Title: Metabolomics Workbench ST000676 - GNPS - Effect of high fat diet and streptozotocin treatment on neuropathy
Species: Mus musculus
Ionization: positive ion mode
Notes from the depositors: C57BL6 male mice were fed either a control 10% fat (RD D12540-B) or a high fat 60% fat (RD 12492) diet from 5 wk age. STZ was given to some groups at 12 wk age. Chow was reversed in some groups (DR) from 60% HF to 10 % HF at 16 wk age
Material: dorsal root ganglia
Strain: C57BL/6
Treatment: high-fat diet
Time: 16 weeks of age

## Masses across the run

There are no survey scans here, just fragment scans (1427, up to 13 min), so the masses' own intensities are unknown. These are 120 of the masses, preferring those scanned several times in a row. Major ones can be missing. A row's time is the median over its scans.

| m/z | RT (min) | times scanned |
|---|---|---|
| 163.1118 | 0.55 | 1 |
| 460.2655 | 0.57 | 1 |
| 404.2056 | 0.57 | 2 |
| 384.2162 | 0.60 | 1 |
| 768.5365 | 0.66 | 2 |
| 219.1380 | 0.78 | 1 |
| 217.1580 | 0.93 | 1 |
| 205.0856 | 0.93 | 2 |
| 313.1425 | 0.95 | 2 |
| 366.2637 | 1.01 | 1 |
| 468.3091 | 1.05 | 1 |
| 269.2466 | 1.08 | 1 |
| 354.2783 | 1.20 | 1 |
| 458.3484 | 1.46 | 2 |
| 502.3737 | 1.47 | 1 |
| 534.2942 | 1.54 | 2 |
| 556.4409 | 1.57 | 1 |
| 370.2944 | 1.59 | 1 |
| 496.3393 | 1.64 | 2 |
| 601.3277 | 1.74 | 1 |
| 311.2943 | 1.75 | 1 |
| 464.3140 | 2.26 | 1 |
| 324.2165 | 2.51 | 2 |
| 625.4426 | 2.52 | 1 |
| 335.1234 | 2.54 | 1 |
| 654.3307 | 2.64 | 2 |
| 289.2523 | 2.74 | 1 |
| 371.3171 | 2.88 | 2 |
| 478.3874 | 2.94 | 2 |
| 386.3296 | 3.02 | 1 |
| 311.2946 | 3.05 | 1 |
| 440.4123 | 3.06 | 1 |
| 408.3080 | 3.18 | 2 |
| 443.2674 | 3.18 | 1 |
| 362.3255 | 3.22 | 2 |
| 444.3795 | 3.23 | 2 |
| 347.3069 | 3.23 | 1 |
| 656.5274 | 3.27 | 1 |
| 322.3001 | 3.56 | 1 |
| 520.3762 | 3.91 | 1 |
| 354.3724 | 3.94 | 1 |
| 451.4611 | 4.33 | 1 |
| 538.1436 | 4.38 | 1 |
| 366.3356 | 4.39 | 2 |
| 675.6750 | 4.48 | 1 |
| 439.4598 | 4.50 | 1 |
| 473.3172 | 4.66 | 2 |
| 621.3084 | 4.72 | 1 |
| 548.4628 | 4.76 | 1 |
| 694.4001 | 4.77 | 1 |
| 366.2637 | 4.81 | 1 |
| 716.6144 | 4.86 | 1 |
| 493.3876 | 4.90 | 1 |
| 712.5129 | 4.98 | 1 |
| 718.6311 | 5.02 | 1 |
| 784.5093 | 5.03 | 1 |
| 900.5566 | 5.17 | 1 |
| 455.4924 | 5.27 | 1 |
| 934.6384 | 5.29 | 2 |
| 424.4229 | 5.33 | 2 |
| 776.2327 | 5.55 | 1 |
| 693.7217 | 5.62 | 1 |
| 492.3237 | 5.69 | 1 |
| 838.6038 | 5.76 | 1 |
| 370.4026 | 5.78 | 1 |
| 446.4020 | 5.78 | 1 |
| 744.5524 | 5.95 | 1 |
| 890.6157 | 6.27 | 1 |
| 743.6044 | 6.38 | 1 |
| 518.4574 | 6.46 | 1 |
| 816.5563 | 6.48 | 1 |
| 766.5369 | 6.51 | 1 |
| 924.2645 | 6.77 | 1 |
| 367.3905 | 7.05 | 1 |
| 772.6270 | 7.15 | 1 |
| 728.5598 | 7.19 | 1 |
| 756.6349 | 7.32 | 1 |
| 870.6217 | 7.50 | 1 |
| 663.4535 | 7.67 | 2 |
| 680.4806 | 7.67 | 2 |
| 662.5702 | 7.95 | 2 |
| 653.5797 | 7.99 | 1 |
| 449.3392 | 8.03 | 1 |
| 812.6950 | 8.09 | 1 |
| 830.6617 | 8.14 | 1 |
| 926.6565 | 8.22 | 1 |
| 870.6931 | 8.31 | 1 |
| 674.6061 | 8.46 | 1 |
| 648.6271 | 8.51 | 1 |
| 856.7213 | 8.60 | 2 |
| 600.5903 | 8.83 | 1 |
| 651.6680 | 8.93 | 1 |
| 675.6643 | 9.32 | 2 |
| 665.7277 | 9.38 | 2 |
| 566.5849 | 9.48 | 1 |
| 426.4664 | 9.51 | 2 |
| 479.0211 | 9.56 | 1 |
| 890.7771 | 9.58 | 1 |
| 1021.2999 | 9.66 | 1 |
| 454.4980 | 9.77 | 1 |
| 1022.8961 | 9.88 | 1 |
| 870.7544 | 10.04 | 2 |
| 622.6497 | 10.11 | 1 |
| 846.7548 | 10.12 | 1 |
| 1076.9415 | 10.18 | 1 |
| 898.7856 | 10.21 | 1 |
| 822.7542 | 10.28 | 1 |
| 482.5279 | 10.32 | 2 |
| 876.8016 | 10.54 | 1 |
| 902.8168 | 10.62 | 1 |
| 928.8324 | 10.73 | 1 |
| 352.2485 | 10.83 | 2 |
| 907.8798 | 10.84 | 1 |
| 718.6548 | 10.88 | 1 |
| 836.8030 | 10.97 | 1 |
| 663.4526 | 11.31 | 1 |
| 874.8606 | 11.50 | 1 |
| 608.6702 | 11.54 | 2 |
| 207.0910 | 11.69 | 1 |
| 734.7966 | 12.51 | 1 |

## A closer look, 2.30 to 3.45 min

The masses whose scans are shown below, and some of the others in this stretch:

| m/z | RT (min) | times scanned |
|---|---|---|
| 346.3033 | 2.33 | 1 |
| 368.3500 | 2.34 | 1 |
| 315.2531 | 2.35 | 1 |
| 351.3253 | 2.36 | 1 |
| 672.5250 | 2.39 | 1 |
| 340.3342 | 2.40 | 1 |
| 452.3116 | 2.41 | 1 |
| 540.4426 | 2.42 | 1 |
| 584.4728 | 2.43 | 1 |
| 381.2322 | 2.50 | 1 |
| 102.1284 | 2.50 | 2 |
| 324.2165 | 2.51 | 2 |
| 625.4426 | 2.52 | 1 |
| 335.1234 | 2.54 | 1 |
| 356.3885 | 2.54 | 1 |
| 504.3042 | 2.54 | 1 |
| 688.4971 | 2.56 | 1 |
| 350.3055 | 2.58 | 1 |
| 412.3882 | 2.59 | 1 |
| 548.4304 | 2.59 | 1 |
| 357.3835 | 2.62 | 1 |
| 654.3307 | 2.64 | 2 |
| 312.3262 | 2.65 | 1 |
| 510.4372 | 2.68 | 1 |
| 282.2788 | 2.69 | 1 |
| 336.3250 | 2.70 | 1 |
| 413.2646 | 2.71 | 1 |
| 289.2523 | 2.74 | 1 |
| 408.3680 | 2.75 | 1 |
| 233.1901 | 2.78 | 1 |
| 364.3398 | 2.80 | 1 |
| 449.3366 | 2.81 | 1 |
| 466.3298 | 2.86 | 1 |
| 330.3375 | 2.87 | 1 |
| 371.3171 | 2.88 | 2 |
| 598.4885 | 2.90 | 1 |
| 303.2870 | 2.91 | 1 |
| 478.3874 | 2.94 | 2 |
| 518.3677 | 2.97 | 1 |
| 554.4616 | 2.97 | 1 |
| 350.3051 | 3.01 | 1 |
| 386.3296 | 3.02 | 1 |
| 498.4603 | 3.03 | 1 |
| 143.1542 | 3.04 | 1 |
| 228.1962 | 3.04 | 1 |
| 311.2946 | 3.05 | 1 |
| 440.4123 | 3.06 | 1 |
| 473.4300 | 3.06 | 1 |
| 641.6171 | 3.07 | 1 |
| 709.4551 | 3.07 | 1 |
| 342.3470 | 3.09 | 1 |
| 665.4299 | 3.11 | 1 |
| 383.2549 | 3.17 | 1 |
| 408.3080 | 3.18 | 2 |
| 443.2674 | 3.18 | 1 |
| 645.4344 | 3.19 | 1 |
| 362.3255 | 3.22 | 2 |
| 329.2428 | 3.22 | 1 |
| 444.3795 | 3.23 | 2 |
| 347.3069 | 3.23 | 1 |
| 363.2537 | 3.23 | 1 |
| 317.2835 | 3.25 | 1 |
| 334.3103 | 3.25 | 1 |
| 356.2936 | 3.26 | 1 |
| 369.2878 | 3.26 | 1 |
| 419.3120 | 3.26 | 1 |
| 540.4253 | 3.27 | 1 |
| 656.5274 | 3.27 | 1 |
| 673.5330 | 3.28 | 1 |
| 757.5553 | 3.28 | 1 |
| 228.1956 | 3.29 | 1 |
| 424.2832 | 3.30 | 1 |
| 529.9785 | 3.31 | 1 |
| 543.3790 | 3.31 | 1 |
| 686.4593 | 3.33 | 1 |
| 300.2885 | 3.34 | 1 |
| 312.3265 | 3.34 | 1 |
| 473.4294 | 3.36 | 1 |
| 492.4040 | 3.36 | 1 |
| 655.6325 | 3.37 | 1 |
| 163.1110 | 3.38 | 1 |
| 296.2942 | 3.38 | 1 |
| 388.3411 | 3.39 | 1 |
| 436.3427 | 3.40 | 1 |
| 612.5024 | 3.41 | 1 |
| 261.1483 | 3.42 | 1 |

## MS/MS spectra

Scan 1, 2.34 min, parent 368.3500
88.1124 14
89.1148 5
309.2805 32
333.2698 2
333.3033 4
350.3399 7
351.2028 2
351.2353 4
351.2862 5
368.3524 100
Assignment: Tentative composition C23H46NO2+. A better scan would help confirm this. Estimated probability 0.82.
Assigned peaks:
  88.1124 C5H14N+
  309.2805 C20H37O2+ (loss of C3H9N)
  350.3399 C23H44NO+ (loss of H2O)
  368.3524 precursor

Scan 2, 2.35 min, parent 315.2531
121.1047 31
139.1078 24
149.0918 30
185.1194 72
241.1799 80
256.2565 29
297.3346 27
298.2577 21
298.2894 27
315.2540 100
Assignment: [M+H]+ of C18H34O4; probably Dibutyl sebacate, CCCCOC(=O)CCCCCCCCC(=O)OCCCC or a near isomer.

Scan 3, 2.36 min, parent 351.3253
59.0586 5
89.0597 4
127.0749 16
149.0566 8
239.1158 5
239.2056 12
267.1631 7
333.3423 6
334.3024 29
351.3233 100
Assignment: By mass alone: 89.0597 C4H9O2+.

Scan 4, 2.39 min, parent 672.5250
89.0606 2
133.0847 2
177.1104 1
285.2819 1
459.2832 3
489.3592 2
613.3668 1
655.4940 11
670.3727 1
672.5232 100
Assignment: Tentative composition C34H74NO11+. A better scan would help confirm this.

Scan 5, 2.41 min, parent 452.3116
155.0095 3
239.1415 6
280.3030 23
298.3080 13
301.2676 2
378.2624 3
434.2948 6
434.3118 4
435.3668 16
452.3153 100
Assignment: Tentative composition C22H47NO6P+. A better scan would help confirm this.

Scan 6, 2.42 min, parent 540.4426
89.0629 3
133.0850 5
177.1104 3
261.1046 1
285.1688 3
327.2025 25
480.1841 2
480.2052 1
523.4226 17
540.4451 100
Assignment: Ion C28H62NO8+, likely [M+NH4]+ of C28H58O8; structure open. Estimated probability 0.85.
Assigned peaks:
  285.1688 C15H25O5+
  327.2025 C14H31O8+
  523.4226 C28H59O8+ (loss of NH3)
  540.4451 precursor
Possible structures for C28H58O8 [M+NH4]+ (probability):
  CCCCCCCCCCCCCCOCCOCCOCCOCCOCCOCCOCCO (0.26)
  CCCCCCCCCCCCC(C)OCCOCCOCCOCCOCCOCCOCCO (in silico) (0.06)
  something else (0.68)

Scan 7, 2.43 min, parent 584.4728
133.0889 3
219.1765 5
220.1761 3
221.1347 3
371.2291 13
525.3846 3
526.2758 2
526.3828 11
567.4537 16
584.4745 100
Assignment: Tentative composition C30H66NO9+. A better scan would help confirm this.

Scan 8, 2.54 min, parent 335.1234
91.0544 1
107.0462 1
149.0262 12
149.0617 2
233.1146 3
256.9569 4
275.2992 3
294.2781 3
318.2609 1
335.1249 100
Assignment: Tentative composition C19H20NaO4+. A better scan would help confirm this.

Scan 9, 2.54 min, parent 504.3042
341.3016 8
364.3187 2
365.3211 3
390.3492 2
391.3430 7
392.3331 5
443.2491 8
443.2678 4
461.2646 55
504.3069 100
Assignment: Tentatively the lipid LPE 18:0 (C23H48NO7P, [M+Na]+). A better scan would help confirm this. Estimated probability 0.55.
Assigned peaks:
  364.3187 C21H43NNaO2+ (loss of C2H5O5P)
  461.2646 C21H43NaO7P+ (loss of C2H5N)
  504.3069 precursor

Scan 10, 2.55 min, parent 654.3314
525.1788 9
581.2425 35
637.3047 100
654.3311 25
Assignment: [M+NH4]+ of C33H50O8P2; best candidate, uncertain: CC(C)(C)c1ccc(OP2(=O)OCC3(CO2)COP(=O)(Oc2ccc(C(C)(C)C)cc2C(C)(C)C)OC3)c(C(C)(C)C)c1. Estimated probability 0.63.
Assigned peaks:
  525.1788 C25H35O8P2+ (loss of C8H19N)
  581.2425 C29H43O8P2+ (loss of C4H11N)
  637.3047 C33H51O8P2+ (loss of NH3)
  654.3311 precursor
Possible structures for C33H50O8P2 [M+NH4]+ (probability):
  CC(C)(C)c1ccc(OP2(=O)OCC3(CO2)COP(=O)(Oc2ccc(C(C)(C)C)cc2C(C)(C)C)OC3)c(C(C)(C)C)c1 (0.63)
  something else (0.37)

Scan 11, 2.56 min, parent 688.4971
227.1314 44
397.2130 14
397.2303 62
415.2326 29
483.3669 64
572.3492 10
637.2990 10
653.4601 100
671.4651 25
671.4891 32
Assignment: The ion is C37H70NO10+. Estimated probability 0.93. Likely class: Glycerolipids. A better scan would help confirm this.
Assigned peaks:
  227.1314 C15H17NO+•
  415.2326 C21H35O8+
  483.3669 C28H51O6+
  653.4601 C37H65O9+ (loss of H2O + NH3)

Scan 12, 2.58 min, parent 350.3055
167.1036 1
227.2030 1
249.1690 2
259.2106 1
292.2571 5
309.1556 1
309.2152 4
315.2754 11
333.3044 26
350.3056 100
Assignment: The ion is C22H40NO2+. Estimated probability 0.98.
Assigned peaks:
  333.3044 C22H39NO+•
  350.3056 precursor
Possible structures for C22H36O2 [M+NH4]+ (probability):
  Ganaxolone, CC(=O)C1CCC2C3CCC4CC(C)(O)CCC4(C)C3CCC12C (0.28)
  CC(=O)C1CCC2C3CCC4(C)CC(O)CCC4(C)C3CCC12C (0.04)
  CC(=O)C1CCC2(C)C3CCC4(C)C(O)CCC4C3CCC2(C)C1 (0.04)
  CC(=O)C1C(C)CC2C3CCC4CC(O)CCC4(C)C3CCC21C (0.03)
  something else (0.61)

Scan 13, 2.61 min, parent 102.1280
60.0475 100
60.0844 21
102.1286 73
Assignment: Tentative composition C6H16N+.

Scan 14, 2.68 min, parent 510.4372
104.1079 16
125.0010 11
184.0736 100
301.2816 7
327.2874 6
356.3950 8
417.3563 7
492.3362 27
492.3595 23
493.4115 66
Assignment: Losses from the precursor: NH3 to 493.4115. By mass alone: 104.1079 C5H14NO+.

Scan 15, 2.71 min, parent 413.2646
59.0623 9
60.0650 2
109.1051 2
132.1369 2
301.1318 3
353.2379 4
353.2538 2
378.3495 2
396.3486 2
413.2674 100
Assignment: The ion is C24H38NaO4+. A better scan would help confirm this.

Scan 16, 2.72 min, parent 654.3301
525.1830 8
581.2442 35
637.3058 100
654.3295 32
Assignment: [M+NH4]+ of C33H50O8P2; best candidate, uncertain: CC(C)(C)c1ccc(OP2(=O)OCC3(CO2)COP(=O)(Oc2ccc(C(C)(C)C)cc2C(C)(C)C)OC3)c(C(C)(C)C)c1. Estimated probability 0.63.
Assigned peaks:
  525.1830 C25H35O8P2+ (loss of C8H19N)
  581.2442 C29H43O8P2+ (loss of C4H11N)
  637.3058 C33H51O8P2+ (loss of NH3)
  654.3295 precursor
Possible structures for C33H50O8P2 [M+NH4]+ (probability):
  CC(C)(C)c1ccc(OP2(=O)OCC3(CO2)COP(=O)(Oc2ccc(C(C)(C)C)cc2C(C)(C)C)OC3)c(C(C)(C)C)c1 (0.63)
  something else (0.37)

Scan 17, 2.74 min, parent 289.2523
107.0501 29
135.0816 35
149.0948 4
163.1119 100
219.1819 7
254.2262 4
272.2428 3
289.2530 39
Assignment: The ion is C20H33O+. Estimated probability 0.99.
Assigned peaks:
  107.0501 C7H7O+ (loss of C13H26)
  135.0816 C9H11O+ (loss of C11H22)
  163.1119 C11H15O+ (loss of C9H18)
  289.2530 precursor

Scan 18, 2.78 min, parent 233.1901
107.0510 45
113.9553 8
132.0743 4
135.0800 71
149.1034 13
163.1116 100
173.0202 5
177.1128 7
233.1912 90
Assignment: The ion is C16H25O+. A better scan would help confirm this. Estimated probability 0.98.
Assigned peaks:
  135.0800 C9H11O+ (loss of C7H14)
  163.1116 C11H15O+ (loss of C5H10)
  233.1912 precursor

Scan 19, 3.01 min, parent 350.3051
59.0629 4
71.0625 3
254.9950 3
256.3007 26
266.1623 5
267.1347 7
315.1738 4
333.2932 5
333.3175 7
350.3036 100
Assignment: The ion is C22H40NO2+.

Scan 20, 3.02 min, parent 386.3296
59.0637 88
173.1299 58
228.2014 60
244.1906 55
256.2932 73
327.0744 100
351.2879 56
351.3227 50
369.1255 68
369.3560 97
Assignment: No annotation.

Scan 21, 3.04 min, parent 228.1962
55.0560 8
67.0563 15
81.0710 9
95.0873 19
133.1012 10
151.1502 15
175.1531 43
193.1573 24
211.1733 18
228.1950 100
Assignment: The ion is C13H26NO2+. A better scan would help confirm this.

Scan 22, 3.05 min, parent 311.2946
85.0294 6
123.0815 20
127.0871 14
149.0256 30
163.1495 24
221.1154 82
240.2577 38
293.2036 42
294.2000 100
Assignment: Tentative composition C20H39O2+.

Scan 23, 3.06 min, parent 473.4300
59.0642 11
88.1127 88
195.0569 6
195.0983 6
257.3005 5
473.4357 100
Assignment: By mass alone: 88.1127 C5H14N+. Ranked ion formulas (unconfirmed): C27H57N2O4+, score 0.13.

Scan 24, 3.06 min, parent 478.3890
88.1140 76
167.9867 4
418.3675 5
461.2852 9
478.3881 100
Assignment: Tentative composition C29H52NO4+. A better scan would help confirm this.

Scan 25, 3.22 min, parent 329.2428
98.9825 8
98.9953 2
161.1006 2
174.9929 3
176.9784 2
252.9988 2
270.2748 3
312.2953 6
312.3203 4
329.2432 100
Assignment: Unassigned.

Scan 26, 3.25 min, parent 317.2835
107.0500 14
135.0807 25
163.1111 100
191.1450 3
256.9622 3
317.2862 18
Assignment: Tentative composition C22H37O+. Estimated probability 0.75.
Assigned peaks:
  107.0500 C7H7O+
  135.0807 C9H11O+ (loss of C13H26)
  163.1111 C11H15O+ (loss of C11H22)
  317.2862 precursor

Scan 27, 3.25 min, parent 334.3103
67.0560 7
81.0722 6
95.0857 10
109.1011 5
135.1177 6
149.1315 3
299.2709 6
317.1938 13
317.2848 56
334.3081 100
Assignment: Losses from the precursor: NH3 to 317.2848. Ranked ion formulas (unconfirmed): C22H40NO+, score 0.86. Top candidate: [M+H]+ of C22H39NO. If C22H40NO+: peaks explained: 317.2848 C22H37O+, 135.1177 C10H15+, 109.1011 C8H13+, 95.0857 C7H11+.

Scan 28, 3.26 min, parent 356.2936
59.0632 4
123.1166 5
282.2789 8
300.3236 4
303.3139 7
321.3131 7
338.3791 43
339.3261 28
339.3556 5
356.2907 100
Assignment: The ion is C22H39NNaO+. Another ion of the same compound would help confirm this.

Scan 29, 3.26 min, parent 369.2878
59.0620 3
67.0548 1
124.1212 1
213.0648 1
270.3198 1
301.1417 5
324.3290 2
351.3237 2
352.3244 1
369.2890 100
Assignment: Tentative composition C20H43NaO2P+. Another ion of the same compound would help confirm this.

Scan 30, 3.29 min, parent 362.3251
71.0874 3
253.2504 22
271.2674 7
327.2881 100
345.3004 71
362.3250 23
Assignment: Probably MG 17:0, C20H40O4, as [M+NH4]+. Estimated probability 0.83.
Assigned peaks:
  327.2881 C20H39O3+ (loss of H2O + NH3)
  345.3004 C20H41O4+ (loss of NH3)
  362.3250 precursor

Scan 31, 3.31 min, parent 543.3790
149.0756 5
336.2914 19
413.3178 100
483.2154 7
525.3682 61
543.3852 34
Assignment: Formula only (level 4): C32H50N2O5, [M+H]+.
Assigned peaks:
  336.2914 C21H38NO2+
  413.3178 C26H41N2O2+ (loss of C6H10O3)
  525.3682 C32H49N2O4+ (loss of H2O)
  543.3852 precursor

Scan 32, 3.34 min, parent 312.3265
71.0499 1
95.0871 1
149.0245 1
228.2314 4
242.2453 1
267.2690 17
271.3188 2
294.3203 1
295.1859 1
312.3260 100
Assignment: Ion C20H42NO+, likely [M+H]+ of C20H41NO; structure open. Estimated probability 0.96.
Assigned peaks:
  71.0499 C4H7O+
  228.2314 C14H30NO+ (loss of C6H12)
  267.2690 C18H35O+ (loss of C2H7N)
  312.3260 precursor

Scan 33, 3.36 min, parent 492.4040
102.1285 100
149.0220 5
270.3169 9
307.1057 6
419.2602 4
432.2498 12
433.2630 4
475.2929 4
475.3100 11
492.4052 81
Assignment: Tentative composition C30H54NO4+. A better scan would help confirm this. Estimated probability 0.79.
Assigned peaks:
  270.3169 C18H40N+
  492.4052 precursor

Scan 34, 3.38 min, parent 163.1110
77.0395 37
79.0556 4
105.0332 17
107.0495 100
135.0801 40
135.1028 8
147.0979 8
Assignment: Losses from the precursor: C2H4 to 135.0801, C4H8 to 107.0495. Ranked ion formulas (unconfirmed): C11H15O+, score 0.70. If C11H15O+: fragments: 135.0801 C9H11O+, 107.0495 C7H7O+, 105.0332 C7H5O+, 77.0395 C6H5+.

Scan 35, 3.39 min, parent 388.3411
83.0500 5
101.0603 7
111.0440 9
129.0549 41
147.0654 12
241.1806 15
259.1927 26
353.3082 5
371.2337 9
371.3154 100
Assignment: [M+NH4]+ of C22H42O4, probably Di(2-ethylhexyl) adipate, CCCCC(CC)COC(=O)CCCCC(=O)OCC(CC)CCCC. Estimated probability 0.84. Likely class: Fatty Acyls.
Assigned peaks:
  83.0500 C5H7O+
  101.0603 C5H9O2+
  111.0440 C6H7O2+
  129.0549 C6H9O3+
  147.0654 C6H11O4+
  371.3154 C22H43O4+ (loss of NH3)
Possible structures for C22H42O4 [M+NH4]+ (probability):
  Di(2-ethylhexyl) adipate, CCCCC(CC)COC(=O)CCCCC(=O)OCC(CC)CCCC (0.84)
  Dioctyl adipate, CCCCCCCCOC(=O)CCCCC(=O)OCCCCCCCC (0.07)
  something else (0.09)

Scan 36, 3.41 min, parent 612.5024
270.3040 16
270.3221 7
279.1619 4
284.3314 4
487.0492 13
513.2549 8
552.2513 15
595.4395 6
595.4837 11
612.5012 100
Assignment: Tentative composition C32H70NO9+. A better scan would help confirm this.

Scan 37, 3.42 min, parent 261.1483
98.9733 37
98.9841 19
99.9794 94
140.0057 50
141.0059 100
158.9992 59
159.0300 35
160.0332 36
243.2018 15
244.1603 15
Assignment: Tentative composition C16H21O3+. Another ion of the same compound would help confirm this.

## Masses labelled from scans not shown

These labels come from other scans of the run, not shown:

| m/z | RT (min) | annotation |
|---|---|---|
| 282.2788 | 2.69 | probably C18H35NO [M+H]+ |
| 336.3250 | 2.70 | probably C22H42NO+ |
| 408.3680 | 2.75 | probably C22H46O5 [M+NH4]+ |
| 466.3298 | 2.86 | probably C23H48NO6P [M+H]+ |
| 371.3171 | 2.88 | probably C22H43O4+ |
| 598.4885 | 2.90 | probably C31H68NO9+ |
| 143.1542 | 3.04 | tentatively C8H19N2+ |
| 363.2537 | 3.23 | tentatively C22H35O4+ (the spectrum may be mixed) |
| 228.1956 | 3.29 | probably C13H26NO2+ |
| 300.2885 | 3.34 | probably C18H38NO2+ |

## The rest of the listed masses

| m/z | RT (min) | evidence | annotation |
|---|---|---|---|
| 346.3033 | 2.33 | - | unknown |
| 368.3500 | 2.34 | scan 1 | tentatively C23H46NO2+ |
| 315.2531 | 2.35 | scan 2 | likely Dibutyl sebacate or an isomer, C18H34O4 [M+H]+, usually a lab contaminant |
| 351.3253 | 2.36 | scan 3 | unknown |
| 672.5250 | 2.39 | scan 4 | tentatively C34H74NO11+ |
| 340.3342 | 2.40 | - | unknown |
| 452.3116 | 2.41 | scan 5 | tentatively C22H47NO6P+ |
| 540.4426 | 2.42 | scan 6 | probably C28H58O8 [M+NH4]+ |
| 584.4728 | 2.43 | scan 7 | tentatively C30H66NO9+ |
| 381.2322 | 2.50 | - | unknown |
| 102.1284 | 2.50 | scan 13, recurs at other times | tentatively C6H16N+ (perhaps background, or a peak's tail) |
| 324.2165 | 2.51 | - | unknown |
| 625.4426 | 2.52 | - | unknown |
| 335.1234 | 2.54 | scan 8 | tentatively C19H20NaO4+ |
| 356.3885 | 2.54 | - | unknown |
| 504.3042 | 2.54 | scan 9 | tentatively LPE 18:0, C23H48NO7P [M+Na]+ |
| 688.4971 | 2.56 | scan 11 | probably C37H70NO10+ |
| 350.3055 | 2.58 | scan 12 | C22H40NO2+ |
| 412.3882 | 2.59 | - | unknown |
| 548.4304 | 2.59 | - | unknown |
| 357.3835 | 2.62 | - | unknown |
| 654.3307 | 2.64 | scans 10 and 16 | tentatively CC(C)(C)c1ccc(OP2(=O)OCC3(CO2)COP(=O)(Oc2ccc(C(C)(C)C)cc2C(C)(C)C)OC3)c(C(C)(C)C)c1, C33H50O8P2 [M+NH4]+, usually a lab contaminant |
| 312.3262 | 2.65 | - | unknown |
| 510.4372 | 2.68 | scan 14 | unknown |
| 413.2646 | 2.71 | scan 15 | probably C24H38NaO4+ |
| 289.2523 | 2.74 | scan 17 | C20H33O+ |
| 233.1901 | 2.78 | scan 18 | probably C16H25O+ |
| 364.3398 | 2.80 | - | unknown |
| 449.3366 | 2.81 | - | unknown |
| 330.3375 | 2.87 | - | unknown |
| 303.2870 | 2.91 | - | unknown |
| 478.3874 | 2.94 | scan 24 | tentatively C29H52NO4+ |
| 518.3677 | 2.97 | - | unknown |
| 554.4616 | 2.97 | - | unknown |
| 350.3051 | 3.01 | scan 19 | probably C22H40NO2+ |
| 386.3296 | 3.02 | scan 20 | unknown |
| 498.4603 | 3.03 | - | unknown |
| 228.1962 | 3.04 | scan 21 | probably C13H26NO2+ |
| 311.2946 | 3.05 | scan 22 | tentatively C20H39O2+ |
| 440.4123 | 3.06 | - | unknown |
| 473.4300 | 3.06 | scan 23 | unknown |
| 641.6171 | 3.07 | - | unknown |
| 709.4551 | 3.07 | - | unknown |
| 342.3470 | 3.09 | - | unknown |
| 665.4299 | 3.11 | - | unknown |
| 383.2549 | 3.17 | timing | probably [M+K]+ of the molecule that gives 362.3255 (likely MG 17:0) |
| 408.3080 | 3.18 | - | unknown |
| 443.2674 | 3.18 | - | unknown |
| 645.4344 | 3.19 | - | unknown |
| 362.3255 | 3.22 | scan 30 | likely MG 17:0, C20H40O4 [M+NH4]+ |
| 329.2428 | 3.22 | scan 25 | unknown |
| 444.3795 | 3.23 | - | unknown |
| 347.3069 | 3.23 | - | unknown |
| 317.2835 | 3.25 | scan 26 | tentatively C22H37O+ |
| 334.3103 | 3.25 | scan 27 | unknown |
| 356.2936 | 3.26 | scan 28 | probably C22H39NNaO+ |
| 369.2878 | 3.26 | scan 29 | tentatively C20H43NaO2P+ |
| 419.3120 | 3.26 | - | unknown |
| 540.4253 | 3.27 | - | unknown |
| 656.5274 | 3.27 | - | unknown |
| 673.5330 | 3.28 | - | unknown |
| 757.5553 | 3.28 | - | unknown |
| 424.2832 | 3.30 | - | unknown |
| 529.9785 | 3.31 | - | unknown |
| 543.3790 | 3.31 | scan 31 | probably C32H50N2O5 [M+H]+ |
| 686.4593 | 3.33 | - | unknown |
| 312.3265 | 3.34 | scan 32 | probably C20H41NO [M+H]+ |
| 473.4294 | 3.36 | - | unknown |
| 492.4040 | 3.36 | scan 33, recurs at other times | tentatively C30H54NO4+ (perhaps background, or a peak's tail) |
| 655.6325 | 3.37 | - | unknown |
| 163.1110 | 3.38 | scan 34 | unknown |
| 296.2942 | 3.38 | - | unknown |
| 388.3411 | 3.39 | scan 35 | likely Di(2-ethylhexyl) adipate, C22H42O4 [M+NH4]+, usually a lab contaminant |
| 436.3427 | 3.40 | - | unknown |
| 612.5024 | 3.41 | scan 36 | tentatively C32H70NO9+ |
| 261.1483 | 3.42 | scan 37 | tentatively C16H21O3+ |

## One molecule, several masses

- At 3.22 min, 2 masses probably come from one molecule, likely MG 17:0 (C20H40O4): 362.3255 [M+NH4]+ and 383.2549 [M+K]+.